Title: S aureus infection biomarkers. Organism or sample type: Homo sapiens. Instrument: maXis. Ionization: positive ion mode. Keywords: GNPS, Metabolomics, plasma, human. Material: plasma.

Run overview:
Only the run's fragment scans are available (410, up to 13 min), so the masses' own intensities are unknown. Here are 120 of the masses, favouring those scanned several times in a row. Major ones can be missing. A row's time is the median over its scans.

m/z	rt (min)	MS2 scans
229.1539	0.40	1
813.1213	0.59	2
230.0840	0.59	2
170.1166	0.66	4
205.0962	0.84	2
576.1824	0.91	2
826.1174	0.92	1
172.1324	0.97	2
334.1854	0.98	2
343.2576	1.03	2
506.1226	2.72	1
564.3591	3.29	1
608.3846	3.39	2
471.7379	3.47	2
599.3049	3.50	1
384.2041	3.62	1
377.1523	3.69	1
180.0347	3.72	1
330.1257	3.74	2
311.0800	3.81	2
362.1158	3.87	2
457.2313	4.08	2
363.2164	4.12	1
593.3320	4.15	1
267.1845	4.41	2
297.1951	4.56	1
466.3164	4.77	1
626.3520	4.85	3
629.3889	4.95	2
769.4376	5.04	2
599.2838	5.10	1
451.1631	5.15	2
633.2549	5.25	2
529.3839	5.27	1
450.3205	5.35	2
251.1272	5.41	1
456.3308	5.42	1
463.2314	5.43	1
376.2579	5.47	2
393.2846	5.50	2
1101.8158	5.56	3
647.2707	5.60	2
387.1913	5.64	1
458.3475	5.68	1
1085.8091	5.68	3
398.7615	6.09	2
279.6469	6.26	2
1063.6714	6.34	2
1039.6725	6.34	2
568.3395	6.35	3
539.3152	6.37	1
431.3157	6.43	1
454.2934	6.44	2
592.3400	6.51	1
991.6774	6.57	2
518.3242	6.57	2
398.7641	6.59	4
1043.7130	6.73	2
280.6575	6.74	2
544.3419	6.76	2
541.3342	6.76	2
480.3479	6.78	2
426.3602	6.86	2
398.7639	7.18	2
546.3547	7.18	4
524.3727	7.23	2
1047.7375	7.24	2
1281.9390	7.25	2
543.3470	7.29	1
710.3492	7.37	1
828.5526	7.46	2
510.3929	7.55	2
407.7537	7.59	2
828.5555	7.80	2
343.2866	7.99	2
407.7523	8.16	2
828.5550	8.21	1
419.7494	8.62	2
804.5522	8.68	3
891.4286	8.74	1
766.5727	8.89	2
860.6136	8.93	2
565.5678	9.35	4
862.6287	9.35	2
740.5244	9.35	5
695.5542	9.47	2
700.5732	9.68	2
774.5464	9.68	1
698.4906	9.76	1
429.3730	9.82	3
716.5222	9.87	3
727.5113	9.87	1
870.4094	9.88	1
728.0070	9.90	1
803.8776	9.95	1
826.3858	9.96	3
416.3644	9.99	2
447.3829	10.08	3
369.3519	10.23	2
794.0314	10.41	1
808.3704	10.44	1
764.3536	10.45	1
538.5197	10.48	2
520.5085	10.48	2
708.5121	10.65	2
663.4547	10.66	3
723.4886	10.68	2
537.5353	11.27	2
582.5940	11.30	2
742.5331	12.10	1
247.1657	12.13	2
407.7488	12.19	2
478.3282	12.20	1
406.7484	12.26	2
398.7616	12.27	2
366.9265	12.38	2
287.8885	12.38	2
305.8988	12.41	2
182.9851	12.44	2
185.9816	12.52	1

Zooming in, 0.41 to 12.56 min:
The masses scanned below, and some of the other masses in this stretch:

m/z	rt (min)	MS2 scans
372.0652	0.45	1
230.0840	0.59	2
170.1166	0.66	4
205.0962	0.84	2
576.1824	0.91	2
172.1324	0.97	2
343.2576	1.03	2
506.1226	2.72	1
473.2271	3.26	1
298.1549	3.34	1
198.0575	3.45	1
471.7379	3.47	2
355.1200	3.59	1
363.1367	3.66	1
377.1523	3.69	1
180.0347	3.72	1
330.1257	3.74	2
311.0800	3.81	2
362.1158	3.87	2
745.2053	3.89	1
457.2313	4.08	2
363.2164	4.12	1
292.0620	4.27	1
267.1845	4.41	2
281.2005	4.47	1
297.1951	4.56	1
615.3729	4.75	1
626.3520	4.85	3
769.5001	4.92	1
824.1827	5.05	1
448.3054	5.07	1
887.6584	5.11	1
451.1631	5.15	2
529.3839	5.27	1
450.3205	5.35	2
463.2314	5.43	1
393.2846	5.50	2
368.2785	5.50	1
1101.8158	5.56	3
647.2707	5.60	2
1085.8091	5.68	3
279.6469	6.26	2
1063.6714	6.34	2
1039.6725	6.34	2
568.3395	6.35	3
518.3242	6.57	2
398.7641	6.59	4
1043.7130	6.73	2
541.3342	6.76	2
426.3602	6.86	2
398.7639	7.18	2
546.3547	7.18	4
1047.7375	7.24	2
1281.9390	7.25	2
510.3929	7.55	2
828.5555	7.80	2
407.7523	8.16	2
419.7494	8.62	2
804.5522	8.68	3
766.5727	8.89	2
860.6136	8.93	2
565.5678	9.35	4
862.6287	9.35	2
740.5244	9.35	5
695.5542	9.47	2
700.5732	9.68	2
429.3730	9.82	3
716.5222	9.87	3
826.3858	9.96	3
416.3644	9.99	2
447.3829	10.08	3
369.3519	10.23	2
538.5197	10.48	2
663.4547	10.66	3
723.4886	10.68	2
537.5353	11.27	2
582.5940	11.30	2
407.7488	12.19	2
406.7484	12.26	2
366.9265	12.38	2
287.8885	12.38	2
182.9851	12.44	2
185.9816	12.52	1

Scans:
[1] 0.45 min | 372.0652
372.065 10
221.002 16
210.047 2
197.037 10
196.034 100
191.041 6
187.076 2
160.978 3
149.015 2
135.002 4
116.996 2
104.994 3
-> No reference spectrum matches. Tentative formulas, best first: C15H19NO6PS+ 0.22. Precursor loses C6H8O6 to 196.034.

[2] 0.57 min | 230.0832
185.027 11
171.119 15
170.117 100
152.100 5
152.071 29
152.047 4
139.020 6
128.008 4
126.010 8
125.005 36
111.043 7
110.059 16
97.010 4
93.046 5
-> Ion formula probably C10H16NO3S+. This scan alone may not settle the call.
Peak formulas, by exact mass:
m/z 110.059 C6H8NO+
m/z 111.043 C6H7O2+
m/z 125.005 C6H5OS+
m/z 139.020 C7H7OS+
m/z 152.071 C8H10NO2+
m/z 170.117 C9H16NO2+
m/z 185.027 C8H9O3S+
Chance of each structure for C10H15NO3S [M+H]+:
CN(C)Cc1ccc(CSCC(=O)O)o1: 36%
none of these: 64%

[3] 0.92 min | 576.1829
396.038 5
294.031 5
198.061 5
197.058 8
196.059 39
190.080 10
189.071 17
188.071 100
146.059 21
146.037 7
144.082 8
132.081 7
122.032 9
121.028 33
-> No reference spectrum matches. Formula: undetermined.

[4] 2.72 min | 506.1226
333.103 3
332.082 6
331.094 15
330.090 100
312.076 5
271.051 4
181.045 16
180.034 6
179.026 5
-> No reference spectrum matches. Tentative formulas, best first: C22H24N3O9S+ 0.10. Precursor loses C6H8O6 to 330.090.

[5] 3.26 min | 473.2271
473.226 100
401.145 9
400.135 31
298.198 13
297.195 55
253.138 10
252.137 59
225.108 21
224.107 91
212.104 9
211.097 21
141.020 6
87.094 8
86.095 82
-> Ion formula probably C25H33N2O7+.
Peak formulas, by exact mass:
m/z 86.095 C5H12N+
m/z 211.097 C11H15O4+
m/z 212.104 C14H14NO+
m/z 224.107 C15H14NO+
m/z 252.137 C17H18NO+
m/z 297.195 C19H25N2O+
m/z 400.135 C21H22NO7+
m/z 473.226 C25H33N2O7+ precursor
Chance of each structure:
2-Hydroxy-imipramine glucuronide, CN(C)CCCN1c2ccccc2CCc2cc(OC3OC(C(=O)O)C(O)C(O)C3O)ccc21 as [M+H]+: 34%
CCC(C)C(NC(=O)OC(C)(C)C)C(=O)Oc1ccc2c(c1)oc(=O)c1cc(OC)ccc12 as [M+NH4]+: 3%
none of these: 63%

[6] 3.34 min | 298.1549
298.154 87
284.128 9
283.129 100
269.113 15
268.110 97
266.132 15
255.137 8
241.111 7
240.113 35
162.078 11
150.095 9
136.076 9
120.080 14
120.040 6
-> Tentatively COc1ccc2nc(Cc3ncc(C)c(OC)c3C)[nH]c2c1 (C17H19N3O2, [M+H]+).
Peak formulas, by exact mass:
m/z 120.080 C8H10N+
m/z 136.076 C8H10NO+
m/z 240.113 C14H14N3O+
m/z 268.110 C15H14N3O2+
m/z 298.154 C17H20N3O2+ precursor
Chance of each structure for C17H19N3O2 [M+H]+:
COc1ccc2nc(Cc3ncc(C)c(OC)c3C)[nH]c2c1: 52%
C=C1C(C)=C(OC)C(C)=CN1c1nc2ccc(OC)cc2[nH]1: 16%
COc1ccc2c(c1)=NC(C)(c1ncc(C)c(OC)c1C)N=2: 4%
none of these: 28%

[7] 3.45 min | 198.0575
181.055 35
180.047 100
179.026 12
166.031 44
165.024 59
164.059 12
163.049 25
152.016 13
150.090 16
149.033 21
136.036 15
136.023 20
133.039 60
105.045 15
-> Ion formula probably C9H12NO2S+.
Peak formulas, by exact mass:
m/z 136.023 C7H6NS+
m/z 150.090 C9H12NO+
m/z 152.016 C7H6NOS+
m/z 166.031 C8H8NOS+
m/z 180.047 C9H10NOS+

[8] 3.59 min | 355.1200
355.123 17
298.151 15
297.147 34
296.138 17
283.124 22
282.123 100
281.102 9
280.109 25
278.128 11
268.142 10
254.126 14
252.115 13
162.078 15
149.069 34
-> Reads as metal adduct ion.

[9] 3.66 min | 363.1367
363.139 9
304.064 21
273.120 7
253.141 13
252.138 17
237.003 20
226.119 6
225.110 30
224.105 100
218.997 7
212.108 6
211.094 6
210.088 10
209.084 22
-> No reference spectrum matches. Tentative formulas, best first: C18H23N2O4S+ 0.35. Precursor loses C3H9N to 304.064.

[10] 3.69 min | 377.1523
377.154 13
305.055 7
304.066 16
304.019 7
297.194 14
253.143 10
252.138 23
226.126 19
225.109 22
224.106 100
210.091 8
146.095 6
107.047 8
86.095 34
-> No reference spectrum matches. Tentative formulas, best first: C19H25N2O4S+ 0.40. Precursor loses SO3 to 297.194. Small ions: 86.095 C5H12N+. Often a marker: 86.095 (leucine or isoleucine immonium); isomers are possible.

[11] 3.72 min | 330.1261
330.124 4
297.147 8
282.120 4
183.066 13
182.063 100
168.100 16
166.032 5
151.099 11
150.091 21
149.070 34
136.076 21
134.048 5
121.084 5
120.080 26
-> Putatively Ufiprazole (C17H19N3O2S, [M+H]+): COc1ccc2nc(SCc3ncc(C)c(OC)c3C)[nH]c2c1 Isomers are not excluded.
Peak formulas, by exact mass:
m/z 120.080 C8H10N+
m/z 136.076 C8H10NO+ from *c1ncc(C)c(OC)c1C
m/z 149.070 C8H9N2O+ from *c1nc2ccc(OC)cc2[nH]1
m/z 150.091 C9H12NO+ from *Cc1ncc(C)c(OC)c1C
m/z 166.032 C8H8NOS+
m/z 168.100 C9H14NO2+
m/z 182.063 C9H12NOS+ from *SCc1ncc(C)c(OC)c1C
m/z 282.120 C16H16N3O2+
m/z 330.124 C17H20N3O2S+ precursor

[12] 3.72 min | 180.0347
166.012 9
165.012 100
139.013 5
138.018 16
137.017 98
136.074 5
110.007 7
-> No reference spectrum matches. Formula: undetermined.

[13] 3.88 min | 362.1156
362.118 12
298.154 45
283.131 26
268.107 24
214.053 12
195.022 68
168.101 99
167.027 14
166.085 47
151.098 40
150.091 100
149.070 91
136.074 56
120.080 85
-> C17H19N3O4S, [M+H]+: Omeprazole sulfone or an isomer (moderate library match). COc1ccc2[nH]c(S(=O)(=O)Cc3ncc(C)c(OC)c3C)nc2c1. Compound class: Benzimidazoles.
Peak formulas, by exact mass:
m/z 120.080 C8H10N+
m/z 136.074 C8H10NO+
m/z 149.070 C8H9N2O+
m/z 150.091 C9H12NO+
m/z 166.085 C9H12NO2+
m/z 168.101 C9H14NO2+
m/z 214.053 C9H12NO3S+
m/z 298.154 C17H20N3O2+
m/z 362.118 C17H20N3O4S+ precursor

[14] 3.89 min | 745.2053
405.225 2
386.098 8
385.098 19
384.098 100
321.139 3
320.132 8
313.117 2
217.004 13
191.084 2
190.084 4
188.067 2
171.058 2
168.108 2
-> Elutes with scan 13, and together they fit one molecule, C17H19N3O4S, as [M+H]+ there and [2M+Na]+ here. [2M+Na]+ of C17H19N3O4S, probably Omeprazole sulfone, COc1ccc2nc(S(=O)(=O)Cc3ncc(C)c(OC)c3C)[nH]c2c1. Likely class: Benzimidazoles. Another ion of the same compound would help confirm this.

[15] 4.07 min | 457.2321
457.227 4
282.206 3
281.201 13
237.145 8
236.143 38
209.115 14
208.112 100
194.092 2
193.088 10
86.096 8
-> Tentatively C[N+](C)(CCCN1c2ccccc2CCc2ccccc21)C1OC(C(=O)[O-])C(O)C(O)C1O (C25H32N2O6, [M+H]+). Likely class: Benzazepines.
Peak formulas, by exact mass:
m/z 86.096 C5H12N+
m/z 208.112 C15H14N+
m/z 236.143 C17H18N+
m/z 281.201 C19H25N2+
m/z 457.227 C25H33N2O6+ precursor
Chance of each structure for C25H32N2O6 [M+H]+:
C[N+](C)(CCCN1c2ccccc2CCc2ccccc21)C1OC(C(=O)[O-])C(O)C(O)C1O: 64%
C[N+](C)(CCCC1=CC2=CC=CCC2Nc2ccccc21)C1OC(C(=O)[O-])C(O)C(O)C1O: 6%
none of these: 30%

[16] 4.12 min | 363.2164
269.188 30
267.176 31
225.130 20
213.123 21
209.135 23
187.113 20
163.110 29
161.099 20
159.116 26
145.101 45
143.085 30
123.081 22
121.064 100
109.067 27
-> Tentative: Hydrocortisone (C21H30O5, [M+H]+), CC12CCC(=O)C=C1CCC1C2C(O)CC2(C)C1CCC2(O)C(=O)CO, or a close isomer.
Peak formulas, by exact mass:
m/z 121.064 C8H9O+
m/z 123.081 C8H11O+
m/z 143.085 C11H11+
m/z 145.101 C11H13+
m/z 159.116 C12H15+
m/z 163.110 C11H15O+
m/z 187.113 C13H15O+
m/z 267.176 C19H23O+
m/z 269.188 C19H25O+

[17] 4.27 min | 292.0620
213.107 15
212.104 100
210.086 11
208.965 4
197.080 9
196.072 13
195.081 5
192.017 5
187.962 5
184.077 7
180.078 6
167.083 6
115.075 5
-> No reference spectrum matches. Tentative formulas, best first: C12H15NNaO4S+ 0.12. Precursor loses SO3 to 212.104.

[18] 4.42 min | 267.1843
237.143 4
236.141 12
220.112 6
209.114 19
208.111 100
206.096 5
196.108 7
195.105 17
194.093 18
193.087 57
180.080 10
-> Tentatively desipramine, CNCCCN1c2ccccc2CCc2ccccc21 (C18H22N2, [M+H]+).
Peak formulas, by exact mass:
m/z 180.080 C13H10N+
m/z 208.111 C15H14N+
m/z 236.141 C17H18N+
Chance of each structure for C18H22N2 [M+H]+:
desipramine, CNCCCN1c2ccccc2CCc2ccccc21: 68%
3-(3,6-dimethylcarbazol-9-yl)-N-methylpropan-1-amine, CNCCCn1c2ccc(C)cc2c2cc(C)ccc21: 3%
none of these: 29%

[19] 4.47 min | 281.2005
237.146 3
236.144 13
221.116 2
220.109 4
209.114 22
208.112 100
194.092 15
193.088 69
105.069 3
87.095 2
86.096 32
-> C19H25N2+; most likely C19H24N2 as [M+H]+. No structure assigned.
Peak formulas, by exact mass:
m/z 86.096 C5H12N+
m/z 208.112 C15H14N+
m/z 236.144 C17H18N+
Chance of each structure for C19H24N2 [M+H]+:
imipramine, CN(C)CCCN1c2ccccc2CCc2ccccc21: 26%
none of these: 74%

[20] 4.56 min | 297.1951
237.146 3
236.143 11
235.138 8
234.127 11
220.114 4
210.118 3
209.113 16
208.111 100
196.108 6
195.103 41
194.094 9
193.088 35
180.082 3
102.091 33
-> [M+H]+ of C19H24N2O, probably Imipraminoxide, C[N+](C)([O-])CCCN1c2ccccc2CCc2ccccc21.
Peak formulas, by exact mass:
m/z 102.091 C5H12NO+ from *CCC[N+](C)(C)[O-]
m/z 208.111 C15H14N+ from *CN1c2ccccc2CCc2ccccc21
m/z 234.127 C17H16N+
m/z 236.143 C17H18N+ from *CCCN1c2ccccc2CCc2ccccc21
Chance of each structure for C19H24N2O [M+H]+:
Imipraminoxide, C[N+](C)([O-])CCCN1c2ccccc2CCc2ccccc21: 83%
none of these: 17%

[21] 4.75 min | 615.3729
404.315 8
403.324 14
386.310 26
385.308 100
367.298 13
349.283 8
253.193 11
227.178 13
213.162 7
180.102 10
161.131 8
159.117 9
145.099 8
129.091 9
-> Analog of Cholic acid glucuronide (CC(CCC(=O)O)C1CCC2C3C(O)CC4CC(OC5OC(C(=O)O)C(O)C(O)C5O)CCC4(C)C3CC(O)C12C); mass difference +30.0470, +C2H6. Ion C32H55O11+, neutral C32H54O11. Treat the relationship as a lead only.
Peak formulas, by exact mass:
m/z 145.099 C11H13+
m/z 159.117 C12H15+
m/z 161.131 C12H17+
m/z 213.162 C16H21+
m/z 227.178 C17H23+
m/z 385.308 C26H41O2+
m/z 403.324 C26H43O3+

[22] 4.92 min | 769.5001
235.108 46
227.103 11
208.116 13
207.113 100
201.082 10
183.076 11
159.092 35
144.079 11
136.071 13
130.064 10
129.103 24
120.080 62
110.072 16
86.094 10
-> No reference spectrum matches. Formula: undetermined. Small ions: 86.094 C5H12N+.

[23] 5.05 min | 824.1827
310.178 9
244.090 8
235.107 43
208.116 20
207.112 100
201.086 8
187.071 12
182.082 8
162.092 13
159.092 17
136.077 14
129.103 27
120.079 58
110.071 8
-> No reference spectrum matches. Formula: undetermined.

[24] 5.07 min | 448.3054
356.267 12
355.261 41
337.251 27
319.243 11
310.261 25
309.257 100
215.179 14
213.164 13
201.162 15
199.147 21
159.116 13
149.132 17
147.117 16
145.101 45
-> The ion is C26H42NO5+. Likely class: Steroids and steroid derivatives.
Peak formulas, by exact mass:
m/z 145.101 C11H13+
m/z 147.117 C11H15+
m/z 149.132 C11H17+
m/z 159.116 C12H15+
m/z 199.147 C15H19+
m/z 201.162 C15H21+
m/z 213.164 C16H21+
m/z 215.179 C16H23+
m/z 309.257 C23H33+
m/z 319.243 C24H31+
m/z 337.251 C24H33O+
m/z 355.261 C24H35O2+

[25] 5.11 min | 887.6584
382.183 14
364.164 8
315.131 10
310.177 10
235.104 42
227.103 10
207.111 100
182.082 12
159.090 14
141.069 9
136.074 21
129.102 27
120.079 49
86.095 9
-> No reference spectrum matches. Formula: undetermined. Small ions: 86.095 C5H12N+.

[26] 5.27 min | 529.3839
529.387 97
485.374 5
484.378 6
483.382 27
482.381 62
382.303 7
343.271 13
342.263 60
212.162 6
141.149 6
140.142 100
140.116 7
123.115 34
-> Ion formula probably C28H53N2O7+.
Peak formulas, by exact mass:
m/z 123.115 C9H15+
m/z 140.142 C9H18N+
m/z 212.162 C12H22NO2+
m/z 342.263 C19H36NO4+
m/z 529.387 C28H53N2O7+ precursor

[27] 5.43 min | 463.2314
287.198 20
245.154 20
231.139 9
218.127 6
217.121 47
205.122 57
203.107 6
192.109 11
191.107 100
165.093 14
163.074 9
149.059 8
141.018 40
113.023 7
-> The ion is C25H35O8+.
Peak formulas, by exact mass:
m/z 113.023 C5H5O3+
m/z 141.018 C6H5O4+
m/z 149.059 C9H9O2+
m/z 163.074 C10H11O2+
m/z 191.107 C12H15O2+
m/z 203.107 C13H15O2+
m/z 205.122 C13H17O2+
m/z 217.121 C14H17O2+
m/z 231.139 C15H19O2+
m/z 245.154 C16H21O2+
m/z 287.198 C19H27O2+

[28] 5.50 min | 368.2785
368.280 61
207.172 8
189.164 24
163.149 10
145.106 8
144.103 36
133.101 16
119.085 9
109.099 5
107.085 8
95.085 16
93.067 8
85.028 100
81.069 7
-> Fragments are those of a acylcarnitine. Mass fits CAR 14:2, C21H37NO4, as [M+H]+. Double-bond position and branching are not determined.
Peak formulas, by exact mass:
m/z 81.069 C6H9+
m/z 85.028 C4H5O2+
m/z 95.085 C7H11+
m/z 107.085 C8H11+
m/z 109.099 C8H13+
m/z 119.085 C9H11+
m/z 133.101 C10H13+
m/z 144.103 C7H14NO2+
m/z 163.149 C12H19+
m/z 189.164 C14H21+
m/z 207.172 C14H23O+
m/z 368.280 C21H38NO4+ precursor

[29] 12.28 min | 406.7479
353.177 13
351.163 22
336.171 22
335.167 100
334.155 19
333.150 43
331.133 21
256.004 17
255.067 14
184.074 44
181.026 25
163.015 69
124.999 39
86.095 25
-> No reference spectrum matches. Formula: undetermined. Small ions: 86.095 C5H12N+.

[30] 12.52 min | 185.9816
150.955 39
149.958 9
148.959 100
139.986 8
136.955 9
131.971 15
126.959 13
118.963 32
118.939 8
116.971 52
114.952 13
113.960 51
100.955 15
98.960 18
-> Reads as inorganic or metal-containing ion.

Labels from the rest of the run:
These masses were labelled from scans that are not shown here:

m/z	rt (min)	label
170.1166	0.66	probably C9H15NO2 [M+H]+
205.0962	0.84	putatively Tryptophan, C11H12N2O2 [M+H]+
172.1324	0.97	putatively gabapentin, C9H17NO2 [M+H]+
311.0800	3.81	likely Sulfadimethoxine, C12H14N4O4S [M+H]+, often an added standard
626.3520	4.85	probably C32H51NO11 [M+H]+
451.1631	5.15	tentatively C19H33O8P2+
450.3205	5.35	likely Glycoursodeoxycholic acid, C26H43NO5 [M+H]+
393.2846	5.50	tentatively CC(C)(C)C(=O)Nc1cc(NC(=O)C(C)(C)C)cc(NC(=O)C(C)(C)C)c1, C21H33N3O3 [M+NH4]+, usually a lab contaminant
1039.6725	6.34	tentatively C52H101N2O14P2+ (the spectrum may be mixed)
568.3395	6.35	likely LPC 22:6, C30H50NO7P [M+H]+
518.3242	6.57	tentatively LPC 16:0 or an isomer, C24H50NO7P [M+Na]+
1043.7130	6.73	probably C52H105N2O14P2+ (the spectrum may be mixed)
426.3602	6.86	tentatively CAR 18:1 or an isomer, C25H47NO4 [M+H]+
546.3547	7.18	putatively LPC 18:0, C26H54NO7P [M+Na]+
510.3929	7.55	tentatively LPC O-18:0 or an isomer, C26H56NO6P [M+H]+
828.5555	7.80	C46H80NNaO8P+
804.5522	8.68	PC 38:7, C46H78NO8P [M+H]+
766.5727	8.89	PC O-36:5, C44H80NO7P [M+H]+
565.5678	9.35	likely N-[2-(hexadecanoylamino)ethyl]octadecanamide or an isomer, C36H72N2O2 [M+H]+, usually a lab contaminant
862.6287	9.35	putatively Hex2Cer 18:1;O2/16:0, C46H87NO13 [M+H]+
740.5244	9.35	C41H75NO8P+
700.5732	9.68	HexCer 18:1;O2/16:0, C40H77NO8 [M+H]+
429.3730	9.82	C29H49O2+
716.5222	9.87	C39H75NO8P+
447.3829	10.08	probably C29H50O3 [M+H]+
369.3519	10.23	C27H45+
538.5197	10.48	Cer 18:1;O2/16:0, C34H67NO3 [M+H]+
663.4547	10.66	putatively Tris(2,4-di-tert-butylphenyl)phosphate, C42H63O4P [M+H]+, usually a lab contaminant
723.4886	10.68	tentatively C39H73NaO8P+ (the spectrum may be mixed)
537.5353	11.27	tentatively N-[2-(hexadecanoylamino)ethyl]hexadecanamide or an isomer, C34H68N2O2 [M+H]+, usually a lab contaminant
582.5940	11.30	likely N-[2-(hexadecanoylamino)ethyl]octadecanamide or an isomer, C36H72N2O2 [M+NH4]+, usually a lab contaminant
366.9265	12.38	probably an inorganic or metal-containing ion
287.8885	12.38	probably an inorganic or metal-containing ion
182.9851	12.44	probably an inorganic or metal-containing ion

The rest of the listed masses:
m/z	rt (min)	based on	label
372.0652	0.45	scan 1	not assigned
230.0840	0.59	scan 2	tentatively C10H16NO3S+
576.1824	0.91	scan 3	not assigned
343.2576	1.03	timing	probably [2M+H]+ of the molecule that gives 172.1324 (putatively gabapentin)
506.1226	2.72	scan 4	not assigned
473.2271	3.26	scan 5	tentatively C25H33N2O7+
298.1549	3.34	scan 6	tentatively COc1ccc2nc(Cc3ncc(C)c(OC)c3C)[nH]c2c1, C17H19N3O2 [M+H]+
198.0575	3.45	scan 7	tentatively C9H12NO2S+
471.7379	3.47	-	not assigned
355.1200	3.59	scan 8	probably a metal adduct ion
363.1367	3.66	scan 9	not assigned
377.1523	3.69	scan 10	not assigned
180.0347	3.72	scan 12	not assigned
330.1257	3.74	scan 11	putatively Ufiprazole, C17H19N3O2S [M+H]+
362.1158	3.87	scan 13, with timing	probably [M+H]+ of the molecule that gives 745.2053 (likely Omeprazole sulfone)
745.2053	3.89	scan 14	likely Omeprazole sulfone, C17H19N3O4S [2M+Na]+
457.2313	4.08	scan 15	tentatively C[N+](C)(CCCN1c2ccccc2CCc2ccccc21)C1OC(C(=O)[O-])C(O)C(O)C1O, C25H32N2O6 [M+H]+
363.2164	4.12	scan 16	tentatively Hydrocortisone or an isomer, C21H30O5 [M+H]+
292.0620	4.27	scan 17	not assigned
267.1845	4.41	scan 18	tentatively desipramine, C18H22N2 [M+H]+
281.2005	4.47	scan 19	probably C19H24N2 [M+H]+
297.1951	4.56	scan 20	likely Imipraminoxide, C19H24N2O [M+H]+
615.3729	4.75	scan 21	C32H55O11+
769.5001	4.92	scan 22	not assigned
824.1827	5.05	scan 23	not assigned
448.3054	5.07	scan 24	C26H42NO5+
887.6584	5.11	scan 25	not assigned
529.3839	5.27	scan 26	tentatively C28H53N2O7+
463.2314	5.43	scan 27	C25H35O8+
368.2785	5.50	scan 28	CAR 14:2, C21H37NO4 [M+H]+
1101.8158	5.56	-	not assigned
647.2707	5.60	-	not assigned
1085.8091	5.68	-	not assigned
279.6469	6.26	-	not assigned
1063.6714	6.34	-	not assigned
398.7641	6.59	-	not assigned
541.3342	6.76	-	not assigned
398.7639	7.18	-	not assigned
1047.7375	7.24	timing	probably [2M+H]+ of the molecule that gives 546.3547 (putatively LPC 18:0)
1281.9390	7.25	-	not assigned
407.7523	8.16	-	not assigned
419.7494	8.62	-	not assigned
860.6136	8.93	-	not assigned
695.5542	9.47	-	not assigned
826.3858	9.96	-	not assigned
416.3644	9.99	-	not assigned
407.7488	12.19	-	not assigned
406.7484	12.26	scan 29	not assigned
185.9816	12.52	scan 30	probably an inorganic or metal-containing ion

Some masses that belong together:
- At 0.97 min, 2 masses probably come from one molecule, putatively gabapentin (C9H17NO2): 172.1324 [M+H]+ and 343.2576 [2M+H]+.
- At 3.89 min, 2 masses probably come from one molecule, likely Omeprazole sulfone (C17H19N3O4S): 745.2053 [2M+Na]+ and 362.1158 [M+H]+.
- At 7.18 min, 2 masses probably come from one molecule, putatively LPC 18:0 (C26H54NO7P): 546.3547 [M+Na]+ and 1047.7375 [2M+H]+.